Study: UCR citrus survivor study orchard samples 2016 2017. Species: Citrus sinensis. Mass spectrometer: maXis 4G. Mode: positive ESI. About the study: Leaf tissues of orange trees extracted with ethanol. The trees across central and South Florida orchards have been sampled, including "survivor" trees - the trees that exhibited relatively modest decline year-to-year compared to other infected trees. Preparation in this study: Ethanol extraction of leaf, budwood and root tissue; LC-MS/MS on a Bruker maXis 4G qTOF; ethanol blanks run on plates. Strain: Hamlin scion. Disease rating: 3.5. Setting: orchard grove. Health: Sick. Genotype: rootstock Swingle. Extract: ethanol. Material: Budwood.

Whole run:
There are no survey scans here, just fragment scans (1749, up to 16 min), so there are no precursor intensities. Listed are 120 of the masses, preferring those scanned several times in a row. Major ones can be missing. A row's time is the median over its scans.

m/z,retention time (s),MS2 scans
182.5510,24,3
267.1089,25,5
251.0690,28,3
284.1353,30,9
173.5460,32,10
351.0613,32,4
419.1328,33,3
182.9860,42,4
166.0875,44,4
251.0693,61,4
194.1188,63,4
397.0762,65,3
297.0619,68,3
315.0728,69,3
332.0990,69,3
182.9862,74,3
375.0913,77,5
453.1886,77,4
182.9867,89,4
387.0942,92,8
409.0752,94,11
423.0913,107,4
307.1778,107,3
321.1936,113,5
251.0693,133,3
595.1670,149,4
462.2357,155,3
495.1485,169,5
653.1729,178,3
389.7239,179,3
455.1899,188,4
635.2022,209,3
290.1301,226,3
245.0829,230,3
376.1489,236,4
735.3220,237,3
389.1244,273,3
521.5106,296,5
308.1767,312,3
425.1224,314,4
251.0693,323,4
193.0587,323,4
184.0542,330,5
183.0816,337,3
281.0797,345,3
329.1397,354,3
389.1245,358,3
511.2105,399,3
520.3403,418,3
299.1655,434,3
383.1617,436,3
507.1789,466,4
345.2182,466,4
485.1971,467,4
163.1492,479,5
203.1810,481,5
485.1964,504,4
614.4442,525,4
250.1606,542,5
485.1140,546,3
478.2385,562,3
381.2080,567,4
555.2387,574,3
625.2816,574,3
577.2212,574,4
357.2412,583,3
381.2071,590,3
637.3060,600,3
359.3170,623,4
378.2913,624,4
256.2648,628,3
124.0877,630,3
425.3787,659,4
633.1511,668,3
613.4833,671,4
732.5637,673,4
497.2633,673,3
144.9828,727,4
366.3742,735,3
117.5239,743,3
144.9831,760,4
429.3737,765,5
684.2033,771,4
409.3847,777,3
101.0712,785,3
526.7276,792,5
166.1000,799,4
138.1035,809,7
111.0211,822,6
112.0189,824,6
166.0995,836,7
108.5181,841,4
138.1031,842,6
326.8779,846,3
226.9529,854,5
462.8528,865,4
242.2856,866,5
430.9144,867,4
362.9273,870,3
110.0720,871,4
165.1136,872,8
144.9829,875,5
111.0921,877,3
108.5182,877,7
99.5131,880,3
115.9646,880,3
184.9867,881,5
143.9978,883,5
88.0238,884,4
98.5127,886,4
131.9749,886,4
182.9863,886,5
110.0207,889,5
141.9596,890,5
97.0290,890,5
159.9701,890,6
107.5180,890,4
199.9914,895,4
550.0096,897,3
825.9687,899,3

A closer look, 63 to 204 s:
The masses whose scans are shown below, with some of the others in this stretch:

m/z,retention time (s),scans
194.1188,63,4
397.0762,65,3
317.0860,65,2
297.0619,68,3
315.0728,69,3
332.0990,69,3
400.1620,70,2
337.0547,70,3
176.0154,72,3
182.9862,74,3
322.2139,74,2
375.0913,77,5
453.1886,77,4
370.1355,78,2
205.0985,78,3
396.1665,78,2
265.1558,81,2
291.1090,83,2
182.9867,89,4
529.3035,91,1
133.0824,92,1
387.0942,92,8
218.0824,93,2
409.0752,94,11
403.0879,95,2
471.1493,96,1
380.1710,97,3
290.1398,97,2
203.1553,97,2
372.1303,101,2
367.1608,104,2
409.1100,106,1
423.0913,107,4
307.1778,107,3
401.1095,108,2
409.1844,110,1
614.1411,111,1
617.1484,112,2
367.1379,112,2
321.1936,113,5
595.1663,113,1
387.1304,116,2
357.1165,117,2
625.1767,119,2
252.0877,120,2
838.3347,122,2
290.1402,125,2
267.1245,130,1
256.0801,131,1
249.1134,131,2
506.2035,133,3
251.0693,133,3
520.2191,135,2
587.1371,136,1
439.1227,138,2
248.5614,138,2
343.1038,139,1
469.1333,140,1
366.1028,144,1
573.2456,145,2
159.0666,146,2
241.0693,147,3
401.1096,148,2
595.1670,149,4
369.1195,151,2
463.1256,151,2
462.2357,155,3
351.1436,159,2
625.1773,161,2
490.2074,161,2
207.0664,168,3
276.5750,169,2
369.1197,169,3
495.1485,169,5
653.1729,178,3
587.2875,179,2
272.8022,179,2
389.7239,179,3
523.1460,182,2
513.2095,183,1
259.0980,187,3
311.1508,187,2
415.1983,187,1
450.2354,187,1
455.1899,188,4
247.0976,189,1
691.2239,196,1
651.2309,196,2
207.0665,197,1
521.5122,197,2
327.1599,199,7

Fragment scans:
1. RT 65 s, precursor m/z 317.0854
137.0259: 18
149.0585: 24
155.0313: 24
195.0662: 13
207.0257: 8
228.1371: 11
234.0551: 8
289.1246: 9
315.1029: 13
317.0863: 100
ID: Mass differences fit C6H10O5 to 155.0313. Ion formula probably C13H17O9+. Another ion of the same compound would help confirm this.

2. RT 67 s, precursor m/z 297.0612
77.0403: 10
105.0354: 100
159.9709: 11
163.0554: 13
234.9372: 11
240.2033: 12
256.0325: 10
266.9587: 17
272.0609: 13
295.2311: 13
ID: Ion formula probably C13H13O8+. This scan alone may not settle the call. Much of the strong signal is not assigned to this ion.

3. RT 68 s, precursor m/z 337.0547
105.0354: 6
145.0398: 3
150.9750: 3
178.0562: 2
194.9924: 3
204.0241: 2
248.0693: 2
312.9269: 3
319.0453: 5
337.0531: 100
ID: Mass differences fit H2O to 319.0453. Ion formula probably C13H14NaO9+. Another ion of the same compound would help confirm this.

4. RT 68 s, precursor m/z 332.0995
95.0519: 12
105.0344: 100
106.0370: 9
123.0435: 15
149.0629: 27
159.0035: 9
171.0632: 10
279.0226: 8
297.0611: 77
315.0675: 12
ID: Mass differences fit H2O + NH3 to 297.0611. Ion C13H18NO9+, likely [M+NH4]+ of C13H14O9; structure open. This scan alone may not settle the call. Confidence 0.88.
Structure candidates for C13H14O9 [M+NH4]+, most likely first:
  2-benzoyloxy-3,4,5-trihydroxyhexanedioic acid, O=C(OC(C(=O)O)C(O)C(O)C(O)C(=O)O)c1ccccc1: 40%
  O=C(OC(C(O)C(=O)O)C(O)C(O)C(=O)O)c1ccccc1 (in silico): 3%
  other: 57%

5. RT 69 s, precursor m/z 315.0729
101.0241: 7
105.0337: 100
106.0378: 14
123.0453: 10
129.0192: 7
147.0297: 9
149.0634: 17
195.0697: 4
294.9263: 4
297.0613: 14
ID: Elutes with scan 4, and together they fit one molecule, C13H14O9, as [M+NH4]+ there and [M+H]+ here. Mass differences fit H2O to 297.0613. Peaks explained: 297.0613 C13H13O8+, 147.0297 C5H7O5+, 129.0192 C5H5O4+, 123.0453 C7H7O2+, 105.0337 C7H5O+, 101.0241 C4H5O3+. Tentatively 2-benzoyloxy-3,4,5-trihydroxyhexanedioic acid, O=C(OC(C(=O)O)C(O)C(O)C(O)C(=O)O)c1ccccc1 (C13H14O9, [M+H]+). Confidence 0.62.
Structure candidates for C13H14O9 [M+H]+, most likely first:
  2-benzoyloxy-3,4,5-trihydroxyhexanedioic acid, O=C(OC(C(=O)O)C(O)C(O)C(O)C(=O)O)c1ccccc1: 62%
  other: 38%

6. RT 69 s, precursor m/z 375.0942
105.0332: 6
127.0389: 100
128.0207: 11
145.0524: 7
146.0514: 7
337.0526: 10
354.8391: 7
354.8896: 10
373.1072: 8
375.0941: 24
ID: Ion C15H19O11+, likely [M+H]+ of C15H18O11; structure open. This scan alone may not settle the call. Confidence 0.74.

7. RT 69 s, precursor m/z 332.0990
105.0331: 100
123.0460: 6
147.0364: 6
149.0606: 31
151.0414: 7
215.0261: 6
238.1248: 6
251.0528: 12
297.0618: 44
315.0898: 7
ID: Comes out with scan 5, and the two masses fit one molecule, C13H14O9, as [M+H]+ there and [M+NH4]+ here. That would make the ion C13H18NO9+.
Structure candidates for C13H14O9 [M+NH4]+, most likely first:
  2-benzoyloxy-3,4,5-trihydroxyhexanedioic acid, O=C(OC(C(=O)O)C(O)C(O)C(O)C(=O)O)c1ccccc1: 40%
  O=C(OC(C(O)C(=O)O)C(O)C(O)C(=O)O)c1ccccc1 (in silico): 3%
  other: 57%

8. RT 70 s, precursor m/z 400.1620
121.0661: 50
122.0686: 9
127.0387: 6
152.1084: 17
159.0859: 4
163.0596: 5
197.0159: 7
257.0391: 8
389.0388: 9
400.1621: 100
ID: Composition C18H26NO9+; not identified further. This scan alone may not settle the call.

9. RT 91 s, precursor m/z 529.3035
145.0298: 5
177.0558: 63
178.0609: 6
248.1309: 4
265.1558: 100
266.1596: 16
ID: Fragment formulas: 265.1558 C14H21N2O3+, 177.0558 C10H9O3+. Composition C28H41N4O6+; not identified further. Confidence 0.99.

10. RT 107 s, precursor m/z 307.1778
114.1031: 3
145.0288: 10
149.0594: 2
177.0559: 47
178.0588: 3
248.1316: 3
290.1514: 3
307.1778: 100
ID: Assigned ions: 290.1514 C15H20N3O3+, 177.0559 C10H9O3+, 145.0288 C9H5O2+, 114.1031 C5H12N3+. [M+H]+, C15H22N4O3, Oc1ccc(C=CC(=O)NCCCCN=C(N)N)cc1OC, Feruloyl agmatine [level 2]

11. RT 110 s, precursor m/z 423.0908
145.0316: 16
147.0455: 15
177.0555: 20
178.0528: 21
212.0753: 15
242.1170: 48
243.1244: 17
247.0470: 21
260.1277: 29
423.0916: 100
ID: Ion formula probably C17H20NaO11+. This scan alone may not settle the call.

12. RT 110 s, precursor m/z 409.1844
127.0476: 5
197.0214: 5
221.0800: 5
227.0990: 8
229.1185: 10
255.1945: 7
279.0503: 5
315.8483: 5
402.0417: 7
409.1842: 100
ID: Mass differences fit C6H12O6 to 229.1185. Ion formula probably C19H30NaO8+. Another ion of the same compound would help confirm this.

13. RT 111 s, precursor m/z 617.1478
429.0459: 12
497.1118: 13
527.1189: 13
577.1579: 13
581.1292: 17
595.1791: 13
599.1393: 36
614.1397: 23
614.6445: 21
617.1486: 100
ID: Mass differences fit H2O to 599.1393, 2 H2O to 581.1292. Fragment formulas: 599.1393 C27H28NaO14+, 577.1579 C27H29O14+. Ion formula probably C27H30NaO15+. Confidence 0.87.
Structure candidates for C27H30O15 [M+Na]+, most likely first:
  Vicenin 2, O=c1cc(-c2ccc(O)cc2)oc2c(C3OC(CO)C(O)C(O)C3O)c(O)c(C3OC(CO)C(O)C(O)C3O)c(O)c12: 34%
  O=c1c(-c2ccc(O)cc2)coc2c(C3OC(CO)C(O)C(O)C3O)c(O)c(C3OC(CO)C(O)C(O)C3O)c(O)c12: 5%
  other: 61%

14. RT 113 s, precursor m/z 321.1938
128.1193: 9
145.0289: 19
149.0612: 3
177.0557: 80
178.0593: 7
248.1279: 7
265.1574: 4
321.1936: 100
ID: Fragments: 177.0557 C10H9O3+, 145.0289 C9H5O2+. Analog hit: Feruloyl agmatine | COc1cc(C=CC(=O)NCCCCN=C(N)N)ccc1O | [M+H]+ | delta +14.0157 | +CH2. Ion C16H25N4O3+, neutral C16H24N4O3. Probably one more CH2 (methylated form or homolog); the site is not known. The formula is firmer than the structure.

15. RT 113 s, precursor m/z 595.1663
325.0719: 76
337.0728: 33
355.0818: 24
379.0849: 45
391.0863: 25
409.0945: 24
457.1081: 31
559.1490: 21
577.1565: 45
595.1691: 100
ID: Fragment formulas: 577.1565 C27H29O14+, 379.0849 C14H19O12+, 337.0728 C19H13O6+, 325.0719 C18H13O6+. C27H30O15, [M+H]+: Vicenin 2 or an isomer (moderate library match). O=c1cc(-c2ccc(O)cc2)oc2c(C3OC(CO)C(O)C(O)C3O)c(O)c(C3OC(CO)C(O)C(O)C3O)c(O)c12 The spectrum does not separate it from 5,7-dihydroxy-3-(4-hydroxyphenyl)-6,8-bis[3,4,5-trihydroxy-6-(hydroxymethyl)oxan-2-yl]chromen-4-one (O=c1c(-c2ccc(O)cc2)coc2c(C3OC(CO)C(O)C(O)C3O)c(O)c(C3OC(CO)C(O)C(O)C3O)c(O)c12). Compound class: Flavonoids.

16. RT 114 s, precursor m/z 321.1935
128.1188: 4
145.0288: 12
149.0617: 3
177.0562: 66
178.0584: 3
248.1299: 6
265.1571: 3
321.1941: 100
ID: Assigned ions: 248.1299 C14H18NO3+, 145.0288 C9H5O2+. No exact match. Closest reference: Feruloyl agmatine, COc1cc(C=CC(=O)NCCCCN=C(N)N)ccc1O ([M+H]+ 307.1765), shifted by +14.0157 (+CH2). Likely C16H24N4O3, observed as [M+H]+. The link is tentative.

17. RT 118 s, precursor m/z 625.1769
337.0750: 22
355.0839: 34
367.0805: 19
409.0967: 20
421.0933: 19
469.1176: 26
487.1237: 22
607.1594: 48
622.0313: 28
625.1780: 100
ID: Composition C28H33O16+; not identified further. This scan alone may not settle the call. Confidence 0.97.

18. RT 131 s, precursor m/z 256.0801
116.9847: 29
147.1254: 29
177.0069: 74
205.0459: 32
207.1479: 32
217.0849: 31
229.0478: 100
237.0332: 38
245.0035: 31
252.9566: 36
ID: Unassigned.

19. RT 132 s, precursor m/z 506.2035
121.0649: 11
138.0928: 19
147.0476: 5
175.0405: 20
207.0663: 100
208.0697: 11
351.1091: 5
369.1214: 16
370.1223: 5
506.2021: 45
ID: Fragments: 351.1091 C17H19O8+, 207.0663 C11H11O4+, 121.0649 C8H9O+. Ion C25H32NO10+, likely [M+H]+ of C25H31NO10; structure open. Confidence 0.97.
Structure candidates for C25H31NO10 [M+H]+, most likely first:
  COc1cc(C=CC(=O)OCC2OC(Oc3ccc(CCN)cc3)C(O)C(O)C2O)cc(OC)c1O (in silico): 19%
  other: 81%

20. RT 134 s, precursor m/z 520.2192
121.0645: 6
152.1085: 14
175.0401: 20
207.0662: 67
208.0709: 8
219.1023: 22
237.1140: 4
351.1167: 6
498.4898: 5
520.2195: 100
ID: Fragment formulas: 219.1023 C13H15O3+, 207.0662 C11H11O4+, 175.0401 C10H7O3+, 121.0645 C8H9O+. Composition C26H34NO10+; not identified further. Confidence 0.99. Likely class: Cinnamic acids and derivatives.

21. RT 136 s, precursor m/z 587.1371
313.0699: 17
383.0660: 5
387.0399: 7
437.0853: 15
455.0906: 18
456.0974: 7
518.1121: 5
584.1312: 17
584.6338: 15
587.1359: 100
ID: Composition C26H28NaO14+; not identified further. Confidence 0.91.
Structure candidates for C26H28O14 [M+Na]+, most likely first:
  O=c1cc(-c2ccc(O)cc2)oc2c(C3OC(CO)C(O)C(O)C3OC3OC(CO)C(O)C3O)c(O)cc(O)c12: 7%
  Isovitexin 2''-O-arabinoside, O=c1cc(-c2ccc(O)cc2)oc2cc(O)c(C3OC(CO)C(O)C(O)C3OC3OCC(O)C(O)C3O)c(O)c12: 4%
  O=c1cc(-c2ccc(O)cc2)oc2c(C3OC(CO)C(O)C(O)C3OC3OCC(O)C(O)C3O)c(O)cc(O)c12: 3%
  other: 86%

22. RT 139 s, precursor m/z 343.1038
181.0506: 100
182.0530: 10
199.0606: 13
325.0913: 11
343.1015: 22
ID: Fragments: 325.0913 C15H17O8+, 199.0606 C9H11O5+, 181.0506 C9H9O4+. Composition C15H19O9+; not identified further. Confidence 1.00.

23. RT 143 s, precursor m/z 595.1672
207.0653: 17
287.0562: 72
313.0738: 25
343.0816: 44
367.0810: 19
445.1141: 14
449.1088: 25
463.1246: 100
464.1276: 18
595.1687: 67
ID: Composition C27H31O15+; not identified further. Confidence 1.00. Likely class: Flavonoids.

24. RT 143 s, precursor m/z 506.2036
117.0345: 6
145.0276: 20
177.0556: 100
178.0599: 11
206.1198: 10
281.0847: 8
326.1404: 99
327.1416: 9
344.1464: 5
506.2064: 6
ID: Ion C25H32NO10+, likely [M+H]+ of C25H31NO10; structure open. Confidence 0.96. Likely class: Fatty Acyls.

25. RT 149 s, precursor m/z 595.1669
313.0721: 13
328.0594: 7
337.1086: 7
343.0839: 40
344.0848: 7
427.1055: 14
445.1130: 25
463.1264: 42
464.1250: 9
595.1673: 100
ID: Composition C27H31O15+; not identified further. Confidence 1.00. Likely class: Flavonoids.

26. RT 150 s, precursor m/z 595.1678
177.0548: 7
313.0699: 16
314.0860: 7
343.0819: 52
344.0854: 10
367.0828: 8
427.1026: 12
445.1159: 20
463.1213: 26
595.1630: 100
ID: Assigned ions: 463.1213 C22H23O11+, 427.1026 C22H19O9+, 367.0828 C20H15O7+, 343.0819 C18H15O7+, 313.0699 C17H13O6+, 177.0548 C10H9O3+. Composition C27H31O15+; not identified further. Confidence 1.00.

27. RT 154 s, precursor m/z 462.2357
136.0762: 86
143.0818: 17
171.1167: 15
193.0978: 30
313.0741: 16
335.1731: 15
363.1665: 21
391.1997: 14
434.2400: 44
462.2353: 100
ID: Assigned product ions: 434.2400 C21H32N5O5+, 193.0978 C10H13N2O2+, 136.0762 C8H10NO+. Ion C22H32N5O6+, likely [M+H]+ of C22H31N5O6; structure open. Confidence 0.98.

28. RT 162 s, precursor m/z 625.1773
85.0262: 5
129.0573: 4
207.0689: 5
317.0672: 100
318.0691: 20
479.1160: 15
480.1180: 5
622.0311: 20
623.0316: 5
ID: Fragments: 479.1160 C22H23O12+, 317.0672 C16H13O7+. [M+H]+ of C28H32O16. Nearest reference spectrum isorhamnetin-3-O-rutinoside, COc1cc(-c2oc3cc(O)cc(O)c3c(=O)c2OC2OC(COC3OC(C)C(O)C(O)C3O)C(O)C(O)C2O)ccc1O; the fit is partial, so an isomer is as likely. Belongs to Phenylpropanoids and polyketides / Flavonoids.

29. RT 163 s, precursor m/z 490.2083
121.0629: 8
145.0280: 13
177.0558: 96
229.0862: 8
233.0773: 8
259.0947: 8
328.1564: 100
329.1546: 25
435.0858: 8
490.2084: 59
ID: Assigned ions: 328.1564 C19H22NO4+, 177.0558 C10H9O3+. Ion C25H32NO9+, likely [M+H]+ of C25H31NO9; structure open. Confidence 0.91.

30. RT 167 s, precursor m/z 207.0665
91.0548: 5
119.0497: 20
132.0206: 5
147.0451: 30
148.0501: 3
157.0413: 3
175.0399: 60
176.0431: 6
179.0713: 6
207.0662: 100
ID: Assigned product ions: 179.0713 C10H11O3+, 175.0399 C10H7O3+, 147.0451 C9H7O2+, 119.0497 C8H7O+. Composition C11H11O4+; not identified further. Confidence 1.00. Likely class: Cinnamic acids and derivatives.

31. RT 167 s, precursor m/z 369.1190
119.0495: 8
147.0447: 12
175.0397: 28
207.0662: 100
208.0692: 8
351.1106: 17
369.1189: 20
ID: Assigned ions: 207.0662 C11H11O4+, 175.0397 C10H7O3+, 147.0447 C9H7O2+, 119.0495 C8H7O+. Composition C17H21O9+; not identified further. Confidence 1.00. Likely class: Cinnamic acids and derivatives.

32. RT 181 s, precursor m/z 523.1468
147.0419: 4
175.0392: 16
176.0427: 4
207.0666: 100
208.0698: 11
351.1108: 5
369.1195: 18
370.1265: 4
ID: Assigned product ions: 369.1195 C17H21O9+, 207.0666 C11H11O4+. Ion C24H27O13+, likely [M+H]+ of C24H26O13; structure open. Confidence 0.99. Likely class: Organooxygen compounds.

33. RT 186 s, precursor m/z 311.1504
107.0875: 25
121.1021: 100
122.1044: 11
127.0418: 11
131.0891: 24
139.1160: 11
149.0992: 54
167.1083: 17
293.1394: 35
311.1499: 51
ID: Mass differences fit H2O to 293.1394, C6H10O5 to 149.0992. Ion formula probably C16H23O6+. This scan alone may not settle the call.

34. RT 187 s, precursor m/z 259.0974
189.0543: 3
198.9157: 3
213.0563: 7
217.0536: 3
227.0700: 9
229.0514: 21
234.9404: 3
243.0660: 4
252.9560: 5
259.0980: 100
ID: Mass differences fit CH4O to 227.0700, C2H6O to 213.0563. Ion C15H15O4+, likely [M+H]+ of C15H14O4; structure open.

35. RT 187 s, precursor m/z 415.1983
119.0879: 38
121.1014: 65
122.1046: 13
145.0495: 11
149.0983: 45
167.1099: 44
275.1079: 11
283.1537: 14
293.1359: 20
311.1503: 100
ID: Mass differences fit C5H8O4 to 283.1537. Ion formula probably C20H31O9+. This scan alone may not settle the call. Confidence 0.72.

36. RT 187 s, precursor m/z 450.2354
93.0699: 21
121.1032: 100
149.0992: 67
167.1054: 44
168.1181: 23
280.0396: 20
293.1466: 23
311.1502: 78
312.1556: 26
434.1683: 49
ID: Composition C20H36NO10+; not identified further. This scan alone may not settle the call. Much of the strong signal is not assigned to this ion.

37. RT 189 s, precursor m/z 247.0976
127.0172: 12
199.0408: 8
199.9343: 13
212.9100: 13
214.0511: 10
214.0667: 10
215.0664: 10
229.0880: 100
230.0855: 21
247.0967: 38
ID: Mass differences fit H2O to 229.0880. Ion C14H15O4+, likely [M+H]+ of C14H14O4; structure open.

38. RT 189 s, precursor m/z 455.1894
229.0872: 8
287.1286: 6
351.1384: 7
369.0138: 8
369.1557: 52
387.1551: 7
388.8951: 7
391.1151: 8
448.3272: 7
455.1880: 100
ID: Ion formula probably C20H32NaO10+. This scan alone may not settle the call.

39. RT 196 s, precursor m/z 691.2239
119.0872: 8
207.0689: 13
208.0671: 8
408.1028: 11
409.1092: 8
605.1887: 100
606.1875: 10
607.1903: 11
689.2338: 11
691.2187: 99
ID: Ion formula probably C31H40NaO16+. This scan alone may not settle the call. Confidence 0.81.

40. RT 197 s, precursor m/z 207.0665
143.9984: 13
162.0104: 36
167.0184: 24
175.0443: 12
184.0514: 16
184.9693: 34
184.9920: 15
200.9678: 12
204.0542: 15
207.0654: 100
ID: Composition C11H11O4+; not identified further. This scan alone may not settle the call. Much of the strong signal is not assigned to this ion.

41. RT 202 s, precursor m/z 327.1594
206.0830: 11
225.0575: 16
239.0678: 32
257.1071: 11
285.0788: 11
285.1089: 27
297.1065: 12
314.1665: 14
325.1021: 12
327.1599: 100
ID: Ion formula probably C20H23O4+. Much of the strong signal is not assigned to this ion.

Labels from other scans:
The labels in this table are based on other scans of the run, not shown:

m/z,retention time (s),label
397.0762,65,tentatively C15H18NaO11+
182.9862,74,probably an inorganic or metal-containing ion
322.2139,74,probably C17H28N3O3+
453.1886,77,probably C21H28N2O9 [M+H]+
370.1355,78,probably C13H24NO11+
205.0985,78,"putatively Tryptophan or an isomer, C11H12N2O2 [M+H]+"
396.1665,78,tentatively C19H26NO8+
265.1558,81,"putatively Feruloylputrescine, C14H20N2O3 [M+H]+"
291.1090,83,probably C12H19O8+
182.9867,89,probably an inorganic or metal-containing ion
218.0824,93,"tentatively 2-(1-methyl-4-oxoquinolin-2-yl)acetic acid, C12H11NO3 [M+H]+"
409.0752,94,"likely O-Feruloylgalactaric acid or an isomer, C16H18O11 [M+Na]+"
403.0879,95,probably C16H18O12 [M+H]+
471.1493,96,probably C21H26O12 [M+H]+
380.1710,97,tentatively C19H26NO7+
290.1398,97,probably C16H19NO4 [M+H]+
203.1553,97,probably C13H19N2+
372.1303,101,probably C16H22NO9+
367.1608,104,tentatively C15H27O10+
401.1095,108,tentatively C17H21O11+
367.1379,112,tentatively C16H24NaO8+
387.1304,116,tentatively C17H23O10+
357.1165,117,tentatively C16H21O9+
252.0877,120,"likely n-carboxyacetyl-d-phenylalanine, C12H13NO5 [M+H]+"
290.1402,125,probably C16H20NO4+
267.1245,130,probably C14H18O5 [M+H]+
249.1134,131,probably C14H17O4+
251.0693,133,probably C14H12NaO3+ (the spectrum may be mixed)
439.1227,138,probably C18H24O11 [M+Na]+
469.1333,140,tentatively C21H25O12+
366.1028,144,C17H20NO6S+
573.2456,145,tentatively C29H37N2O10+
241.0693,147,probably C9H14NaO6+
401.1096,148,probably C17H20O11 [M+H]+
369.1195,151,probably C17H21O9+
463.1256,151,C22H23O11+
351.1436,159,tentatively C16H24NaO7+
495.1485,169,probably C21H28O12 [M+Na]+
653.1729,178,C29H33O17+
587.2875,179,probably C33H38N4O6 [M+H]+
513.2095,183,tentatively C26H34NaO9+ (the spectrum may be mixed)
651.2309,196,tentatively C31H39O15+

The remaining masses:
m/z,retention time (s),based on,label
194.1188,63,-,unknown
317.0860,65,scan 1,tentatively C13H17O9+
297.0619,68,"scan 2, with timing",probably [M+H-H2O]+ of the molecule that gives 315.0728 (C13H14O9)
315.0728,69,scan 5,"tentatively 2-benzoyloxy-3,4,5-trihydroxyhexanedioic acid, C13H14O9 [M+H]+"
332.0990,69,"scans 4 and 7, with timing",probably [M+NH4]+ of the molecule that gives 315.0728 (C13H14O9)
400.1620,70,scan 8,probably C18H26NO9+
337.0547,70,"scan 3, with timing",probably [M+Na]+ of the molecule that gives 315.0728 (C13H14O9)
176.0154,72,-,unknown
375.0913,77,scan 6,probably C15H18O11 [M+H]+
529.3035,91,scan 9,C28H41N4O6+
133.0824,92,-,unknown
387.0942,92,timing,probably [M+H]+ of the molecule that gives 409.0752 (likely O-Feruloylgalactaric acid or an isomer)
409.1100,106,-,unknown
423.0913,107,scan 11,tentatively C17H20NaO11+
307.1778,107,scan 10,"putatively Feruloyl agmatine, C15H22N4O3 [M+H]+"
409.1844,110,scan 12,tentatively C19H30NaO8+
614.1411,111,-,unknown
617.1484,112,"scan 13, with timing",probably [M+Na]+ of the molecule that gives 595.1663 (tentatively Vicenin 2 or an isomer)
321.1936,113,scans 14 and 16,probably C16H24N4O3 [M+H]+
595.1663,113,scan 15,"tentatively Vicenin 2 or an isomer, C27H30O15 [M+H]+"
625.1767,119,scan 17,probably C28H33O16+
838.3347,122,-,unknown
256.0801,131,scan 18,unknown
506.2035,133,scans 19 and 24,probably C25H31NO10 [M+H]+
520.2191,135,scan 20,C26H34NO10+
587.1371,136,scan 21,C26H28NaO14+
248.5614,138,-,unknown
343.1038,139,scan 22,C15H19O9+
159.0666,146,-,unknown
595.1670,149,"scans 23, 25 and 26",C27H31O15+
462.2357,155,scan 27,probably C22H31N5O6 [M+H]+
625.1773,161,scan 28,"tentatively isorhamnetin-3-O-rutinoside or an isomer, C28H32O16 [M+H]+"
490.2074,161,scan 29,probably C25H31NO9 [M+H]+
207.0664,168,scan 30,C11H11O4+
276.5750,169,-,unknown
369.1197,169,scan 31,C17H21O9+
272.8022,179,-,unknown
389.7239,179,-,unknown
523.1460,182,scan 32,probably C24H26O13 [M+H]+
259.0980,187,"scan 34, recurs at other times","probably C15H14O4 [M+H]+ (perhaps background, or a peak's tail)"
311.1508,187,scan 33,tentatively C16H23O6+
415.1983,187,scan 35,tentatively C20H31O9+
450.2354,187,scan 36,probably C20H36NO10+ (the spectrum may be mixed)
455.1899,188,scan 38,tentatively C20H32NaO10+
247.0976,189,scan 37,probably C14H14O4 [M+H]+
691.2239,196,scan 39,tentatively C31H40NaO16+
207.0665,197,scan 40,probably C11H11O4+ (the spectrum may be mixed)
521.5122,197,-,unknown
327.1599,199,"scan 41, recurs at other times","tentatively C20H23O4+ (the spectrum may be mixed) (perhaps background, or a peak's tail)"

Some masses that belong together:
- At 69 s, 4 masses probably come from one molecule, tentatively 2-benzoyloxy-3,4,5-trihydroxyhexanedioic acid (C13H14O9): 315.0728 [M+H]+, 337.0547 [M+Na]+, 332.0990 [M+NH4]+ and 297.0619 [M+H-H2O]+.
- At 94 s, 2 masses probably come from one molecule, likely O-Feruloylgalactaric acid or an isomer (C16H18O11): 409.0752 [M+Na]+ and 387.0942 [M+H]+.
- At 113 s, 2 masses probably come from one molecule, tentatively Vicenin 2 or an isomer (C27H30O15): 595.1663 [M+H]+ and 617.1484 [M+Na]+.